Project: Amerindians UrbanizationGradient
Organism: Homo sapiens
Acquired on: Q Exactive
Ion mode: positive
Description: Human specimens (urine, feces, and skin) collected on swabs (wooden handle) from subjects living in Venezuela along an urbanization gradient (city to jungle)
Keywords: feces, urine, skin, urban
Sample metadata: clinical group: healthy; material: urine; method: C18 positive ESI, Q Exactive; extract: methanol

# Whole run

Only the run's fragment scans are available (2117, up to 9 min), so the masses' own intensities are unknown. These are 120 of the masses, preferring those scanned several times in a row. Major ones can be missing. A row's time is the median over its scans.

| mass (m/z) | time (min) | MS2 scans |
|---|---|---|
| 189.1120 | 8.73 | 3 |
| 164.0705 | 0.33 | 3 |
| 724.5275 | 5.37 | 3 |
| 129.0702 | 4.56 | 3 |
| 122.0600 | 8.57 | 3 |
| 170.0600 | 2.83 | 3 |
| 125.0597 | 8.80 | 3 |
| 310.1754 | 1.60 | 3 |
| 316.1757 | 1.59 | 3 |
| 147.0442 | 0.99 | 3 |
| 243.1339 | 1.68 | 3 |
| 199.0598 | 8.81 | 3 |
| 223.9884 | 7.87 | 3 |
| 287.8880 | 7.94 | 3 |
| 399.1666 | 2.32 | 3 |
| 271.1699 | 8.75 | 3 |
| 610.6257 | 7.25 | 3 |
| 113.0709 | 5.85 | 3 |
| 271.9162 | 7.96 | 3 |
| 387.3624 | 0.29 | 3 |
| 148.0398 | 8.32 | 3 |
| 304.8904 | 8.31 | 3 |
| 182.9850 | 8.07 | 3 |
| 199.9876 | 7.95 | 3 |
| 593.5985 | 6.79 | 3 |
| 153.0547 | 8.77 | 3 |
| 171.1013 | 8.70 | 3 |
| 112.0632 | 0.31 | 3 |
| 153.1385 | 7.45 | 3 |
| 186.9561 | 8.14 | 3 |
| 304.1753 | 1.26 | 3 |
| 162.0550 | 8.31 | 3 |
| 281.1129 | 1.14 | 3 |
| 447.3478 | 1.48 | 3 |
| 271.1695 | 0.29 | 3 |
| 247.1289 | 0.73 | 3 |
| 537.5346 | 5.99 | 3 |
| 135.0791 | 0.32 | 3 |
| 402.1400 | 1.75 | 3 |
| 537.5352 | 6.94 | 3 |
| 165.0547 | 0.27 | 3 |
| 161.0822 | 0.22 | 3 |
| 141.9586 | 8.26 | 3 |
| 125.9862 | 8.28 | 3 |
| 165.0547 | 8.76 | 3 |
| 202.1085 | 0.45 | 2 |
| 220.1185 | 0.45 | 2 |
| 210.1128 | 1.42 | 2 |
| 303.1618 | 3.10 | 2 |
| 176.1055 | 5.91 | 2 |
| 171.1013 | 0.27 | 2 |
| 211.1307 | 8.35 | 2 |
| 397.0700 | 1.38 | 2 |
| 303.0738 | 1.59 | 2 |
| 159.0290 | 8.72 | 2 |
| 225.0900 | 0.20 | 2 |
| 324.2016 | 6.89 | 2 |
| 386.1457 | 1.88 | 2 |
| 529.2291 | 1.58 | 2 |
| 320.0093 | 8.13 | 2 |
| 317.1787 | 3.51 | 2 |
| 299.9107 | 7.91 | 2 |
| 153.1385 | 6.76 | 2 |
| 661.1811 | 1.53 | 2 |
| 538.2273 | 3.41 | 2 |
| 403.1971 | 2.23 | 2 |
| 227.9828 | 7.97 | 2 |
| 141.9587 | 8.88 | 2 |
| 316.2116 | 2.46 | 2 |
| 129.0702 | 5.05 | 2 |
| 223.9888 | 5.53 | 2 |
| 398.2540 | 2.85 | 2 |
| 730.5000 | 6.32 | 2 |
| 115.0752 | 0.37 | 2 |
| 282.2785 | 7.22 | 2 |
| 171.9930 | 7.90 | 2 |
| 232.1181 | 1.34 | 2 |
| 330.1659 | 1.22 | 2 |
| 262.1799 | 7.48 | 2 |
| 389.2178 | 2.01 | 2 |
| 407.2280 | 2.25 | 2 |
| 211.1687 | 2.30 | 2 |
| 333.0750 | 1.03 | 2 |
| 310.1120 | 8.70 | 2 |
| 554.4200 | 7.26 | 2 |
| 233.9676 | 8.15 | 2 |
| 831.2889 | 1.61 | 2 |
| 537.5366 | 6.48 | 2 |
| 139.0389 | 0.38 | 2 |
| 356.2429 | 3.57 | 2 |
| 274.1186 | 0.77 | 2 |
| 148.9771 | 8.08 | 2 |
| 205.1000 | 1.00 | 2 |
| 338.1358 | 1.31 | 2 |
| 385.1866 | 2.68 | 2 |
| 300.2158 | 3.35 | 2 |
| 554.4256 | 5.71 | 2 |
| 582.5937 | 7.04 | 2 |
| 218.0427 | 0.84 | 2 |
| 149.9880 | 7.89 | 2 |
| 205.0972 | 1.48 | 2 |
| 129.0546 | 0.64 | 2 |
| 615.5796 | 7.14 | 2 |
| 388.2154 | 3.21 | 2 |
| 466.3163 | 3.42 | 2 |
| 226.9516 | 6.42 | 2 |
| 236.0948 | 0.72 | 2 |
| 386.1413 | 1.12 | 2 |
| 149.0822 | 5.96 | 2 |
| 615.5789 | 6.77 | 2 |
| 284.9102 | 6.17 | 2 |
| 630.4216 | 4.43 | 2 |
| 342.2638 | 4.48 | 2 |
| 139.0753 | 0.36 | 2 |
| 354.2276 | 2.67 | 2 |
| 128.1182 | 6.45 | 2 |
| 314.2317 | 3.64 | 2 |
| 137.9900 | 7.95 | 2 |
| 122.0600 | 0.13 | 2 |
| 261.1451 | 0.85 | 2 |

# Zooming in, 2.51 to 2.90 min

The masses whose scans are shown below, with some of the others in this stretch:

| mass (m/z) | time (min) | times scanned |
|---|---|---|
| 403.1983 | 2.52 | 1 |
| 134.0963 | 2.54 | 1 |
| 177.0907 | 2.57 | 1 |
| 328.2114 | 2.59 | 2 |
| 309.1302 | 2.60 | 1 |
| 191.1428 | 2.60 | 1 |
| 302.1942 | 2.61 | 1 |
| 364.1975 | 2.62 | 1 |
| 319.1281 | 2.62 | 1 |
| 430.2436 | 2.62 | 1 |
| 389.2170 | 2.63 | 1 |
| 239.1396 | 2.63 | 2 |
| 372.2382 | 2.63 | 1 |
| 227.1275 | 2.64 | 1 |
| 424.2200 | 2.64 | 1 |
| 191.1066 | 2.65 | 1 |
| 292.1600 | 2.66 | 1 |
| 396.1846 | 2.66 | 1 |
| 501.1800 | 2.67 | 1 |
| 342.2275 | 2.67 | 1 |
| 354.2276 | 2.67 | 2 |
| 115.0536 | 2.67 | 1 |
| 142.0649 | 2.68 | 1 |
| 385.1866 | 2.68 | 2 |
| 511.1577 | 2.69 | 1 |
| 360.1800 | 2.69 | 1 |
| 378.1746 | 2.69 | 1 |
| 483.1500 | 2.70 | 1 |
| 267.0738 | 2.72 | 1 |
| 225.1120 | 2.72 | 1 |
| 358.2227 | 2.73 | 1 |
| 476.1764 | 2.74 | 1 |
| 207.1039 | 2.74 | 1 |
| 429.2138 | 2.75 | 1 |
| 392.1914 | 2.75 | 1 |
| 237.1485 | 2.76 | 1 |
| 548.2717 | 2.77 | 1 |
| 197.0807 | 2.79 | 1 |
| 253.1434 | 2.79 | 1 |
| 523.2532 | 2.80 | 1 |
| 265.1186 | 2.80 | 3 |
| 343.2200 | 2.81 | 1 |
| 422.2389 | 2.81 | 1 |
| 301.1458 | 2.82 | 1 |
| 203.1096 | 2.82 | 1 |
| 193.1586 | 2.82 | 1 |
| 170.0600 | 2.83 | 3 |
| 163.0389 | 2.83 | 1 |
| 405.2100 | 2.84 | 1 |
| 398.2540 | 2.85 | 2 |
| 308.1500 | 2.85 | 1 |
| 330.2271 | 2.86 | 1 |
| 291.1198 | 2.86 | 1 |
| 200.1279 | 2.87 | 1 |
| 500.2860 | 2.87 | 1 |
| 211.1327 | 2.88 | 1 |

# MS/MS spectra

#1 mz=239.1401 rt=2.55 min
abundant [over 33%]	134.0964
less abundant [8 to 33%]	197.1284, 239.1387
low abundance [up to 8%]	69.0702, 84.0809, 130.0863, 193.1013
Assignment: C12H19N2O3+; most likely C12H18N2O3 as [M+H]+. No structure assigned. Class: Carboxylic acids and derivatives.
Annotated peaks: 69.0702 C5H9+ loss of C7H10N2O3 | 84.0809 C5H10N+ loss of C7H9NO3 | 130.0863 C6H12NO2+ loss of C6H7NO | 134.0964 C9H12N+ loss of C3H7NO3 | 197.1284 C10H17N2O2+ loss of C2H2O | 239.1387 C12H19N2O3+ precursor
Candidates for C12H18N2O3 [M+H]+, with the chance of each: 0.13 CC(=O)NC(CCCCn1cccc1)C(=O)O (in silico) | 0.06 CC(=O)c1cccn1CCCCC(N)C(=O)O (in silico) | 0.81 none of these

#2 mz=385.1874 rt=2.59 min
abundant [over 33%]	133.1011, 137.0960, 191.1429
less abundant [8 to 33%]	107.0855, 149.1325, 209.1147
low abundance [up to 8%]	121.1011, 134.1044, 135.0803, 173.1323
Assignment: C19H29O8+; most likely C19H28O8 as [M+H]+. No structure assigned. A better scan would help confirm this.
Annotated peaks: 107.0855 C8H11+ | 121.1011 C9H13+ | 133.1011 C10H13+ | 135.0803 C9H11O+ | 137.0960 C9H13O+ | 149.1325 C11H17+ | 173.1323 C13H17+ | 191.1429 C13H19O+ loss of C6H10O7
Candidates for C19H28O8 [M+H]+, with the chance of each: 0.11 CC1=CC(=O)CC(C)(C)C1C=CC(C)OC1OC(C(=O)O)C(O)C(O)C1O (in silico) | 0.89 none of these

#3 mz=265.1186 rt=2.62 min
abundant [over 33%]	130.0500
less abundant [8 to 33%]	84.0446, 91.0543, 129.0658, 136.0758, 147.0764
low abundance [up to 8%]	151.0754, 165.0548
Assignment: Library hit: Phenylacetylglutamine; C13H16N2O4; [M+H]+; NC(=O)CCC(NC(=O)Cc1ccccc1)C(=O)O. Regioisomers cannot be ruled out by MS2. Compound class: Carboxylic acids and derivatives.
Annotated peaks: 84.0446 C4H6NO+ loss of C9H11NO3 | 91.0543 C7H7+ benzyl/tropylium | 129.0658 C5H9N2O2+ loss of C8H8O2 | 130.0500 C5H8NO3+ from *C(CCC(N)=O)C(=O)O | 136.0758 C8H10NO+ from *NC(=O)Cc1ccccc1 | 147.0764 C5H11N2O3+ from *NC(CCC(N)=O)C(=O)O

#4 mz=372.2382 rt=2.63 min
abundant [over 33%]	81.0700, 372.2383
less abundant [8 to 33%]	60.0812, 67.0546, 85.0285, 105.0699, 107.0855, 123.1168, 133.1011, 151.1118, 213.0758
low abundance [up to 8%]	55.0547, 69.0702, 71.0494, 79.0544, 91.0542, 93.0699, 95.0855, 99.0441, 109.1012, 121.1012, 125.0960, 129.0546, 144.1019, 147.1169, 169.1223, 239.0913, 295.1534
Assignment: Level 3: CAR 12:2;O2 | C19H33NO6 | [M+H]+.
Annotated peaks: 55.0547 C4H7+ | 60.0812 C3H10N+ | 67.0546 C5H7+ | 69.0702 C5H9+ | 71.0494 C4H7O+ | 79.0544 C6H7+ | 81.0700 C6H9+ | 85.0285 C4H5O2+ | 91.0542 C7H7+ | 93.0699 C7H9+ | 95.0855 C7H11+ | 99.0441 C5H7O2+ | 105.0699 C8H9+ | 107.0855 C8H11+ | 109.1012 C8H13+ | 121.1012 C9H13+ | 123.1168 C9H15+ | 125.0960 C8H13O+ | 129.0546 C6H9O3+ | 133.1011 C10H13+ | 144.1019 C7H14NO2+ | 147.1169 C11H15+ | 151.1118 C10H15O+ | 169.1223 C10H17O2+ | 213.0758 C10H13O5+ loss of C9H21NO | 295.1534 C16H23O5+ | 372.2383 C19H34NO6+ precursor

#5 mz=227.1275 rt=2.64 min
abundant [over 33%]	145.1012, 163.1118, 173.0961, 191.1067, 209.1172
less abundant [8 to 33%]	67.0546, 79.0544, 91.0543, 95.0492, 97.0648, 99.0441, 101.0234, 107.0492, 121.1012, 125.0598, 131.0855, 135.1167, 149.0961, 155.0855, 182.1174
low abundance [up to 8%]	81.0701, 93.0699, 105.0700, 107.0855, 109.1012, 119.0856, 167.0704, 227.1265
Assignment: C12H19O4+; most likely C12H18O4 as [M+H]+. No structure assigned.
Annotated peaks: 67.0546 C5H7+ loss of C7H12O4 | 79.0544 C6H7+ loss of C6H12O4 | 81.0701 C6H9+ loss of C6H10O4 | 91.0543 C7H7+ loss of C5H12O4 | 93.0699 C7H9+ loss of C5H10O4 | 95.0492 C6H7O+ loss of C6H12O3 | 97.0648 C6H9O+ loss of C6H10O3 | 99.0441 C5H7O2+ loss of C7H12O2 | 101.0234 C4H5O3+ loss of C8H14O | 105.0700 C8H9+ loss of C4H10O4 | 107.0492 C7H7O+ loss of C5H12O3 | 107.0855 C8H11+ loss of C4H8O4 | 109.1012 C8H13+ loss of C4H6O4 | 119.0856 C9H11+ loss of C3H8O4 | 121.1012 C9H13+ loss of C3H6O4 | 125.0598 C7H9O2+ loss of C5H10O2 | 131.0855 C10H11+ | 135.1167 C10H15+ loss of C2H4O4 | 145.1012 C11H13+ | 149.0961 C10H13O+ loss of C2H6O3 | 155.0855 C12H11+ | 163.1118 C11H15O+ loss of CH2O2 + H2O | 167.0704 C9H11O3+ loss of C3H8O | 173.0961 C12H13O+ loss of 3 H2O | 191.1067 C12H15O2+ loss of 2 H2O | 209.1172 C12H17O3+ loss of H2O | 227.1265 C12H19O4+ precursor

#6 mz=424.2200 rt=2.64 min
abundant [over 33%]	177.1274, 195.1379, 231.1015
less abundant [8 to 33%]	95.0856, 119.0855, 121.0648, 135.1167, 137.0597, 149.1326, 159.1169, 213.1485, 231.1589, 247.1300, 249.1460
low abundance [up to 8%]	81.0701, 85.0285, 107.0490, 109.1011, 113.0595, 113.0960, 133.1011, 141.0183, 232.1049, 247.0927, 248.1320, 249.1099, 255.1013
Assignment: C18H34NO10+; most likely C18H30O10 as [M+NH4]+. No structure assigned.
Annotated peaks: 81.0701 C6H9+ | 85.0285 C4H5O2+ | 95.0856 C7H11+ | 107.0490 C7H7O+ | 109.1011 C8H13+ | 113.0595 C6H9O2+ | 113.0960 C7H13O+ | 119.0855 C9H11+ | 121.0648 C8H9O+ | 133.1011 C10H13+ | 135.1167 C10H15+ | 137.0597 C8H9O2+ | 141.0183 C6H5O4+ | 149.1326 C11H17+ | 159.1169 C12H15+ | 177.1274 C12H17O+ | 195.1379 C12H19O2+ | 213.1485 C12H21O3+ | 231.1015 C14H15O3+ | 231.1589 C12H23O4+ loss of C6H11NO6

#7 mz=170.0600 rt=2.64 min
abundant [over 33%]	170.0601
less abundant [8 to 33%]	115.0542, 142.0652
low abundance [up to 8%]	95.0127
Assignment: Composition C11H8NO+; not identified further.
Annotated peaks: 115.0542 C9H7+ loss of C2HNO | 142.0652 C10H8N+ loss of CO | 170.0601 C11H8NO+ precursor
Candidates for C11H9NO2 [M+H-H2O]+, with the chance of each: 0.26 3-amino-2-naphthoic acid, Nc1cc2ccccc2cc1C(=O)O | 0.74 none of these

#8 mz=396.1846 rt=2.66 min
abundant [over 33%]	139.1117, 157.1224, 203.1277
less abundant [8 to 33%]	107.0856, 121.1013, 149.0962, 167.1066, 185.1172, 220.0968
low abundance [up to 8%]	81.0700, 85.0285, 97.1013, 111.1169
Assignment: C16H30NO10+; most likely C16H26O10 as [M+NH4]+. No structure assigned. Class: Fatty Acyls.
Annotated peaks: 81.0700 C6H9+ | 85.0285 C4H5O2+ | 97.1013 C7H13+ | 107.0856 C8H11+ | 111.1169 C8H15+ | 121.1013 C9H13+ | 139.1117 C9H15O+ | 149.0962 C10H13O+ | 157.1224 C9H17O2+ | 167.1066 C10H15O2+ | 185.1172 C10H17O3+ | 203.1277 C10H19O4+ loss of C6H11NO6

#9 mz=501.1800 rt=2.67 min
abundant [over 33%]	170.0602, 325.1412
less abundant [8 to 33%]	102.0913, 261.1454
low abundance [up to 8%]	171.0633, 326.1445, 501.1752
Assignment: Candidate ion formulas, none certain: C24H29N4O6S+ 0.11. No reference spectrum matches.

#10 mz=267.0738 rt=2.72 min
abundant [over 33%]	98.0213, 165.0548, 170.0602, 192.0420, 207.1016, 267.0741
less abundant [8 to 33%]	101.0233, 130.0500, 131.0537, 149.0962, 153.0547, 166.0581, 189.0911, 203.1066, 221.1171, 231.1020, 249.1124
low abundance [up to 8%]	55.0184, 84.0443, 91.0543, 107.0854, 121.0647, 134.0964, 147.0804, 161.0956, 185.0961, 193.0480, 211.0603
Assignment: C13H12N2NaO3+; most likely C13H12N2O3 as [M+Na]+. No structure assigned.
Annotated peaks: 55.0184 C3H3O+ | 84.0443 C4H6NO+ loss of C9H6NNaO2 | 91.0543 C7H7+ loss of C6H5N2NaO3 | 98.0213 C2H5NNaO2+ loss of C11H7NO | 101.0233 C4H5O3+ loss of C9H7N2Na | 121.0647 C8H9O+ loss of C5H3N2NaO2 | 130.0500 C5H8NO3+ loss of C8H4NNa | 147.0804 C10H11O+ loss of C3HN2NaO2 | 153.0547 C8H9O3+ loss of C5H3N2Na | 165.0548 C9H9O3+ loss of C4H3N2Na | 170.0602 C11H8NO+ loss of C2H4NNaO2 | 192.0420 C11H7NNaO+ loss of C2H5NO2 | 267.0741 C13H12N2NaO3+ precursor
Candidates for C13H12N2O3 [M+Na]+, with the chance of each: 0.18 Indolyl-3-acryloylglycine, O=C(O)CNC(=O)C=Cc1c[nH]c2ccccc12 | 0.18 2-[3-(1H-indol-2-yl)prop-2-enoylamino]acetic acid, O=C(O)CNC(=O)C=Cc1cc2ccccc2[nH]1 | 0.64 none of these

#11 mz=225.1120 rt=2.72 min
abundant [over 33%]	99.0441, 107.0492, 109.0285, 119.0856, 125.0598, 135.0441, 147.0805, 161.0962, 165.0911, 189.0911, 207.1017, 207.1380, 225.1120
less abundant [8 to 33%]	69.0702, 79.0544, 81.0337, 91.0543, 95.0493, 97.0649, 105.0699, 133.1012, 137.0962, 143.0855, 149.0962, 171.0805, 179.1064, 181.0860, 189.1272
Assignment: Composition C12H17O4+; not identified further.
Annotated peaks: 69.0702 C5H9+ loss of C7H8O4 | 79.0544 C6H7+ loss of C6H10O4 | 81.0337 C5H5O+ loss of C7H12O3 | 91.0543 C7H7+ loss of C5H10O4 | 95.0493 C6H7O+ loss of C6H10O3 | 97.0649 C6H9O+ loss of C6H8O3 | 99.0441 C5H7O2+ loss of C7H10O2 | 105.0699 C8H9+ loss of C4H8O4 | 107.0492 C7H7O+ loss of C5H10O3 | 109.0285 C6H5O2+ loss of C6H12O2 | 119.0856 C9H11+ loss of C3H6O4 | 125.0598 C7H9O2+ loss of C5H8O2 | 133.1012 C10H13+ loss of C2H4O4 | 135.0441 C8H7O2+ loss of C4H10O2 | 137.0962 C9H13O+ loss of C3H4O3 | 143.0855 C11H11+ | 147.0805 C10H11O+ loss of C2H6O3 | 149.0962 C10H13O+ loss of C2H4O3 | 161.0962 C11H13O+ loss of CH2O2 + H2O | 165.0911 C10H13O2+ loss of C2H4O2 | 171.0805 C12H11O+ loss of 3 H2O | 179.1064 C11H15O2+ loss of CH2O2 | 181.0860 C10H13O3+ loss of C2H4O | 189.0911 C12H13O2+ loss of 2 H2O | 207.1017 C12H15O3+ loss of H2O | 225.1120 C12H17O4+ precursor

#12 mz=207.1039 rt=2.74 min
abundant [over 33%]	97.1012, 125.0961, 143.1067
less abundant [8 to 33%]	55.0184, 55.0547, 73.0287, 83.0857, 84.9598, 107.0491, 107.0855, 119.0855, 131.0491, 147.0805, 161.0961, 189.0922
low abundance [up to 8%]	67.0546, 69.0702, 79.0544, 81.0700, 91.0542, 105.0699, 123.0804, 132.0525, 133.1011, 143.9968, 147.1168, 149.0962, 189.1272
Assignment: Composition C9H19O3S+; not identified further.
Annotated peaks: 55.0184 C3H3O+ | 55.0547 C4H7+ loss of C5H12O3S | 67.0546 C5H7+ | 69.0702 C5H9+ loss of C4H10O3S | 73.0287 C3H5O2+ loss of C6H14OS | 79.0544 C6H7+ | 81.0700 C6H9+ | 83.0857 C6H11+ loss of C3H8O3S | 91.0542 C7H7+ | 97.1012 C7H13+ loss of C2H6O3S | 105.0699 C8H9+ | 107.0491 C7H7O+ | 107.0855 C8H11+ | 119.0855 C9H11+ | 123.0804 C8H11O+ | 125.0961 C8H13O+ | 143.1067 C8H15O2+ loss of CH4OS

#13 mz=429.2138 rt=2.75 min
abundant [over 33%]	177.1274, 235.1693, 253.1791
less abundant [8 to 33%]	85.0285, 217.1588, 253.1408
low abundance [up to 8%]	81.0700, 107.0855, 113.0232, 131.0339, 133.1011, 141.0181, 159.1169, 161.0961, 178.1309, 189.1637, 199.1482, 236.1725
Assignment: C21H33O9+; most likely C21H32O9 as [M+H]+. No structure assigned.
Annotated peaks: 81.0700 C6H9+ | 85.0285 C4H5O2+ | 107.0855 C8H11+ | 113.0232 C5H5O3+ | 131.0339 C5H7O4+ | 133.1011 C10H13+ | 141.0181 C6H5O4+ | 159.1169 C12H15+ | 161.0961 C11H13O+ | 177.1274 C12H17O+ | 189.1637 C14H21+ | 199.1482 C15H19+ | 217.1588 C15H21O+ | 235.1693 C15H23O2+ loss of C6H10O7 | 253.1791 C15H25O3+ loss of C6H8O6

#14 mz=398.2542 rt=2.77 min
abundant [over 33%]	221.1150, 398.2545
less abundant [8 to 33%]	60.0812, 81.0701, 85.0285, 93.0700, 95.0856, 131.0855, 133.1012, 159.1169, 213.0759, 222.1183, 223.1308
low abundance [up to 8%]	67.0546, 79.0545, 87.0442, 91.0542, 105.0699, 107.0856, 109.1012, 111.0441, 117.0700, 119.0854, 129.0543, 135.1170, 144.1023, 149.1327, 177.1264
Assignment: Lipid: CAR 14:3;O2 (C21H35NO6, [M+H]+). Only the carbons, unsaturation and extra oxygens of the chain are known.
Annotated peaks: 60.0812 C3H10N+ | 67.0546 C5H7+ | 79.0545 C6H7+ | 81.0701 C6H9+ | 85.0285 C4H5O2+ | 87.0442 C4H7O2+ | 91.0542 C7H7+ | 93.0700 C7H9+ | 95.0856 C7H11+ | 105.0699 C8H9+ | 107.0856 C8H11+ | 109.1012 C8H13+ | 111.0441 C6H7O2+ | 117.0700 C9H9+ | 119.0854 C9H11+ | 129.0543 C6H9O3+ | 131.0855 C10H11+ | 133.1012 C10H13+ | 135.1170 C10H15+ | 144.1023 C7H14NO2+ | 149.1327 C11H17+ | 159.1169 C12H15+ | 213.0759 C10H13O5+ loss of C11H23NO | 398.2545 C21H36NO6+ precursor

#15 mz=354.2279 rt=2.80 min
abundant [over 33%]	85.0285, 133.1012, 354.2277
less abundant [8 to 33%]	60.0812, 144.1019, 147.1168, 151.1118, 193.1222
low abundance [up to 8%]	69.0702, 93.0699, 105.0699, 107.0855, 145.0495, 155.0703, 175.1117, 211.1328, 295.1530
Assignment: Comes out with scan 4, and together they fit one molecule, C19H33NO6, as [M+H]+ there and [M+H-H2O]+ here. From this scan alone: CAR 12:3;O, C19H31NO5, [M+H]+; acylcarnitine by its class-specific fragments. Only the carbons, unsaturation and extra oxygens of the chain are known.
Annotated peaks: 60.0812 C3H10N+ | 69.0702 C5H9+ | 85.0285 C4H5O2+ | 93.0699 C7H9+ | 105.0699 C8H9+ | 107.0855 C8H11+ | 133.1012 C10H13+ | 144.1019 C7H14NO2+ | 145.0495 C6H9O4+ | 147.1168 C11H15+ | 151.1118 C10H15O+ | 155.0703 C8H11O3+ loss of C11H21NO2 | 175.1117 C12H15O+ loss of C7H17NO4 | 193.1222 C12H17O2+ loss of C7H15NO3 | 211.1328 C12H19O3+ loss of C7H13NO2 | 295.1530 C16H23O5+ loss of C3H9N | 354.2277 C19H32NO5+ precursor

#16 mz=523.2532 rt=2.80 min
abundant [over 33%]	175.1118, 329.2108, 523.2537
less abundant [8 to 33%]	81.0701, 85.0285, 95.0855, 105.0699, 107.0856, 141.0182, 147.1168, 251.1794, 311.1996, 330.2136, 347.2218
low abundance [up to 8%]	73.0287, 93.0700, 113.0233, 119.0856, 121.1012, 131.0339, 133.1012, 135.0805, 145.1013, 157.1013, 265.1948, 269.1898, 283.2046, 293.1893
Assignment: C27H39O10+; most likely C27H38O10 as [M+H]+. No structure assigned. Class: Steroids and steroid derivatives.
Annotated peaks: 73.0287 C3H5O2+ | 81.0701 C6H9+ | 85.0285 C4H5O2+ | 93.0700 C7H9+ | 95.0855 C7H11+ | 105.0699 C8H9+ | 107.0856 C8H11+ | 113.0233 C5H5O3+ | 119.0856 C9H11+ | 121.1012 C9H13+ | 131.0339 C5H7O4+ | 133.1012 C10H13+ | 135.0805 C9H11O+ | 141.0182 C6H5O4+ | 145.1013 C11H13+ | 147.1168 C11H15+ | 157.1013 C12H13+ | 175.1118 C12H15O+ | 251.1794 C19H23+ | 265.1948 C20H25+ | 269.1898 C19H25O+ | 283.2046 C20H27O+ | 293.1893 C21H25O+ | 311.1996 C21H27O2+ | 329.2108 C21H29O3+ loss of C6H10O7 | 347.2218 C21H31O4+ loss of C6H8O6 | 523.2537 C27H39O10+ precursor

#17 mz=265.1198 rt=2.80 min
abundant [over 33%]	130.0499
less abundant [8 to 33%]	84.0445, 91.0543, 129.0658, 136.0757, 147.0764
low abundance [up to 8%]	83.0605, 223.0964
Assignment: Phenylacetylglutamine, C13H16N2O4, [M+H]+, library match (level 2). SMILES NC(=O)CCC(NC(=O)Cc1ccccc1)C(=O)O No standard was run, so an isomer is possible. (Organic acids and derivatives / Carboxylic acids and derivatives).
Annotated peaks: 83.0605 C4H7N2+ loss of C9H10O4 | 84.0445 C4H6NO+ loss of C9H11NO3 | 91.0543 C7H7+ benzyl/tropylium | 129.0658 C5H9N2O2+ loss of C8H8O2 | 130.0499 C5H8NO3+ from *C(CCC(N)=O)C(=O)O | 136.0757 C8H10NO+ from *NC(=O)Cc1ccccc1 | 147.0764 C5H11N2O3+ from *NC(CCC(N)=O)C(=O)O

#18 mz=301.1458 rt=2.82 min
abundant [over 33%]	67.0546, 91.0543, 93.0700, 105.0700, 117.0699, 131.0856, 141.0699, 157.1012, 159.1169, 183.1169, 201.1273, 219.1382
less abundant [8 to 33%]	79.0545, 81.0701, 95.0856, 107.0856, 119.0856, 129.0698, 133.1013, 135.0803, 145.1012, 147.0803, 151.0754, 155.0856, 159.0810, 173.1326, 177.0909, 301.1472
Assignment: Candidate ion formulas, none certain: C15H25O4S+ 0.73; C18H22ClN2+ 0.27. Under C15H25O4S+: fragments: 219.1382 C14H19O2+, 201.1273 C14H17O+, 183.1169 C14H15+, 177.0909 C11H13O2+, 173.1326 C13H17+, 159.1169 C12H15+, 159.0810 C11H11O+, 157.1012 C12H13+, 155.0856 C12H11+, 151.0754 C9H11O2+, 147.0803 C10H11O+, 145.1012 C11H13+, 141.0699 C11H9+, 135.0803 C9H11O+, 133.1013 C10H13+, 131.0856 C10H11+, 129.0698 C10H9+, 119.0856 C9H11+, 117.0699 C9H9+, 107.0856 C8H11+, 105.0700 C8H9+, 95.0856 C7H11+, 93.0700 C7H9+, 91.0543 C7H7+, 81.0701 C6H9+, 79.0545 C6H7+, 67.0546 C5H7+. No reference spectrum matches.

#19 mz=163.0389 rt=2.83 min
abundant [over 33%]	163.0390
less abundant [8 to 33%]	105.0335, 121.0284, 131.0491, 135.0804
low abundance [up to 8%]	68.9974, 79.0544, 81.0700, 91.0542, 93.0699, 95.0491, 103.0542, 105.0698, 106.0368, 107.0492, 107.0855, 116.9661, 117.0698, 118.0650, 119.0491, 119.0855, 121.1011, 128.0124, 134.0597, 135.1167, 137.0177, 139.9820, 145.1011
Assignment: C9H7O3+; most likely C9H6O3 as [M+H]+. No structure assigned.
Annotated peaks: 68.9974 C3HO2+ loss of C6H6O | 79.0544 C6H7+ loss of C3O3 | 91.0542 C7H7+ loss of C2O3 | 105.0335 C7H5O+ loss of C2H2O2 | 107.0492 C7H7O+ loss of C2O2 | 119.0491 C8H7O+ loss of CO2 | 121.0284 C7H5O2+ loss of C2H2O | 163.0390 C9H7O3+ precursor

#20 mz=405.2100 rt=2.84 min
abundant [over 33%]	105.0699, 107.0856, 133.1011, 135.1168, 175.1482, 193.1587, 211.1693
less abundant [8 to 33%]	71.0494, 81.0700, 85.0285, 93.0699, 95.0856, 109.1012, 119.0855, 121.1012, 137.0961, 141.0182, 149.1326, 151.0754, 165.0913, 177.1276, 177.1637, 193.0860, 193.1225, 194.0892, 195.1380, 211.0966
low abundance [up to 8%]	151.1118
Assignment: Small ions: 149.1326 C11H17+, 135.1168 C10H15+, 133.1011 C10H13+, 121.1012 C9H13+, 119.0855 C9H11+, 109.1012 C8H13+, 107.0856 C8H11+, 105.0699 C8H9+, 95.0856 C7H11+, 93.0699 C7H9+, 85.0285 C4H5O2+, 81.0700 C6H9+, 71.0494 C4H7O+. Candidate ion formulas, none certain: C19H33O9+ 0.30. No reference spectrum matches.

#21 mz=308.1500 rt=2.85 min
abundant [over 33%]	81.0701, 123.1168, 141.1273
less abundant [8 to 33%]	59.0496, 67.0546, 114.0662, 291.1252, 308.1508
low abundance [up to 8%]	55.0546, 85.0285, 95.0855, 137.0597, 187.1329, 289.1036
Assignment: Composition C13H26NO5S+; not identified further.
Annotated peaks: 55.0546 C4H7+ | 59.0496 C3H7O+ | 67.0546 C5H7+ | 81.0701 C6H9+ | 85.0285 C4H5O2+ | 95.0855 C7H11+ | 123.1168 C9H15+ loss of C4H11NO5S | 137.0597 C8H9O2+ | 141.1273 C9H17O+ loss of C4H9NO4S | 187.1329 C10H19O3+ loss of C3H7NO2S | 291.1252 C13H23O5S+ loss of NH3 | 308.1508 C13H26NO5S+ precursor

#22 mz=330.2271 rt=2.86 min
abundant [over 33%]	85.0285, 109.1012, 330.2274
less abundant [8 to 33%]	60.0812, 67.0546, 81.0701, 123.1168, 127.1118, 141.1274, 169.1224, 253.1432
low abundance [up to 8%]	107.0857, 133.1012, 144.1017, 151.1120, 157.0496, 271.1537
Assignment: acylcarnitine; CAR 10:1;O; C17H31NO5; [M+H]+.
Annotated peaks: 60.0812 C3H10N+ | 67.0546 C5H7+ | 81.0701 C6H9+ | 85.0285 C4H5O2+ | 107.0857 C8H11+ | 109.1012 C8H13+ | 123.1168 C9H15+ | 127.1118 C8H15O+ | 133.1012 C10H13+ | 141.1274 C9H17O+ loss of C8H15NO4 | 144.1017 C7H14NO2+ loss of C10H18O3 | 151.1120 C10H15O+ loss of C7H17NO4 | 157.0496 C7H9O4+ loss of C10H23NO | 169.1224 C10H17O2+ loss of C7H15NO3 | 253.1432 C14H21O4+ | 271.1537 C14H23O5+ loss of C3H9N | 330.2274 C17H32NO5+ precursor

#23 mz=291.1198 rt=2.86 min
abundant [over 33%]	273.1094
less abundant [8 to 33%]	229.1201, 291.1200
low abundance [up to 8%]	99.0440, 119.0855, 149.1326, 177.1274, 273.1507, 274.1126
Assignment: C14H20NaO5+; most likely C14H20O5 as [M+Na]+. No structure assigned.
Annotated peaks: 99.0440 C5H7O2+ loss of C9H13NaO3 | 119.0855 C9H11+ loss of C5H9NaO5 | 149.1326 C11H17+ loss of C3H3NaO5 | 177.1274 C12H17O+ loss of C2H3NaO4 | 229.1201 C13H18NaO2+ loss of CH2O3 | 273.1094 C14H18NaO4+ loss of H2O | 291.1200 C14H20NaO5+ precursor

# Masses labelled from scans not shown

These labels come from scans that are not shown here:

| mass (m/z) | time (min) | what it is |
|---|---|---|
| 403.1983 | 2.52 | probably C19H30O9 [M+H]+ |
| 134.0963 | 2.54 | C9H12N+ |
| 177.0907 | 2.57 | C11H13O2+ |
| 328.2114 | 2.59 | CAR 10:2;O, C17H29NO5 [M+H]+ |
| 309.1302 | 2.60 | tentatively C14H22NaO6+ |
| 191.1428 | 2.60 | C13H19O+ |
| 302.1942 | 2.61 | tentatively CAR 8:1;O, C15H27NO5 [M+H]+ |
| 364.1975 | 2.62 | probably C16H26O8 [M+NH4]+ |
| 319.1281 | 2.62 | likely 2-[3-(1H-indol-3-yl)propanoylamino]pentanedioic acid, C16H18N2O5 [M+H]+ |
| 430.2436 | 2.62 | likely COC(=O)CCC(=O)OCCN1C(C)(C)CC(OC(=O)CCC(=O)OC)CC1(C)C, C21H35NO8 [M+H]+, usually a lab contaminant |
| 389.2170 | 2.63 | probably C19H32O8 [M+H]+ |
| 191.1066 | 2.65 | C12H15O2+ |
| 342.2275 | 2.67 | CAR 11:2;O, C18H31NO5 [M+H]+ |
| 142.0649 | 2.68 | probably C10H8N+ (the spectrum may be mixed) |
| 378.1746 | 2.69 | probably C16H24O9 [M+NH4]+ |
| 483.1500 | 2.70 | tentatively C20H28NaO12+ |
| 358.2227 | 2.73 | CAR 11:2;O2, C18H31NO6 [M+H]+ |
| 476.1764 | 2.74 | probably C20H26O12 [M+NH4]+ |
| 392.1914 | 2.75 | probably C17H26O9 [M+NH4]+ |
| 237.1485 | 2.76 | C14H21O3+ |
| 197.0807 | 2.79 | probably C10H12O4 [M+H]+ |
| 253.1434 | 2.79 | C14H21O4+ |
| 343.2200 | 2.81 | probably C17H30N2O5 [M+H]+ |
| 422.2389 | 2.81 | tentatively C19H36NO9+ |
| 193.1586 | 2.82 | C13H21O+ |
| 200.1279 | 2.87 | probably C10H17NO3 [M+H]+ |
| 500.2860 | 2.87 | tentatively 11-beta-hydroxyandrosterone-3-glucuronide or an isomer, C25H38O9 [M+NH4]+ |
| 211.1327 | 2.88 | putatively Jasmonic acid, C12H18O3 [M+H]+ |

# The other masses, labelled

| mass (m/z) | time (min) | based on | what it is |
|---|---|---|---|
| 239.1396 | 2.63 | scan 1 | probably C12H18N2O3 [M+H]+ |
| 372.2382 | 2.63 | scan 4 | CAR 12:2;O2, C19H33NO6 [M+H]+ |
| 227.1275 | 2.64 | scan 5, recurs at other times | probably C12H18O4 [M+H]+ (perhaps background, or a peak's tail) |
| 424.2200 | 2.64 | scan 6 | probably C18H30O10 [M+NH4]+ |
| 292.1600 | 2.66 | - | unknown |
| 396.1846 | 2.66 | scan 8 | probably C16H26O10 [M+NH4]+ |
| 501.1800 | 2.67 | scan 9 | unknown |
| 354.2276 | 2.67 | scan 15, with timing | CAR 12:3;O, C19H31NO5 [M+H]+, though it may just be [M+H-H2O]+ of the molecule that gives 372.2382 (CAR 12:2;O2) |
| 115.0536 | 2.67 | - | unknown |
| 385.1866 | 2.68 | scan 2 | probably C19H28O8 [M+H]+ |
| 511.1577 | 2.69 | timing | probably [2M+Na]+ of the molecule that gives 267.0738 (C13H12N2O3) |
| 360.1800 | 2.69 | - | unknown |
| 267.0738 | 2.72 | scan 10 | probably C13H12N2O3 [M+Na]+ |
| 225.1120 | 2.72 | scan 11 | C12H17O4+ |
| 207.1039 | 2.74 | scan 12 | C9H19O3S+ |
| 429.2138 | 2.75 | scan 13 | probably C21H32O9 [M+H]+ |
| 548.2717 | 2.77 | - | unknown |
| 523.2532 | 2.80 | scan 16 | probably C27H38O10 [M+H]+ |
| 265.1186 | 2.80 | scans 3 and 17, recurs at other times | putatively Phenylacetylglutamine, C13H16N2O4 [M+H]+ (perhaps background, or a peak's tail) |
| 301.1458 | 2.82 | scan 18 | unknown |
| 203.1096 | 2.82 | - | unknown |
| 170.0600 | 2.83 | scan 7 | C11H8NO+ |
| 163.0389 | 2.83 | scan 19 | probably C9H6O3 [M+H]+ |
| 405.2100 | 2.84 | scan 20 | unknown |
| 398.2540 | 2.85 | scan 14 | CAR 14:3;O2, C21H35NO6 [M+H]+ |
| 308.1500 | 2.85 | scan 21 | C13H26NO5S+ |
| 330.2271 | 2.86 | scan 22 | CAR 10:1;O, C17H31NO5 [M+H]+ |
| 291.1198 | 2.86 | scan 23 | probably C14H20O5 [M+Na]+ |

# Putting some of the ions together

- At 2.72 min, 2 masses probably come from one molecule, C13H12N2O3: 267.0738 [M+Na]+ and 511.1577 [2M+Na]+.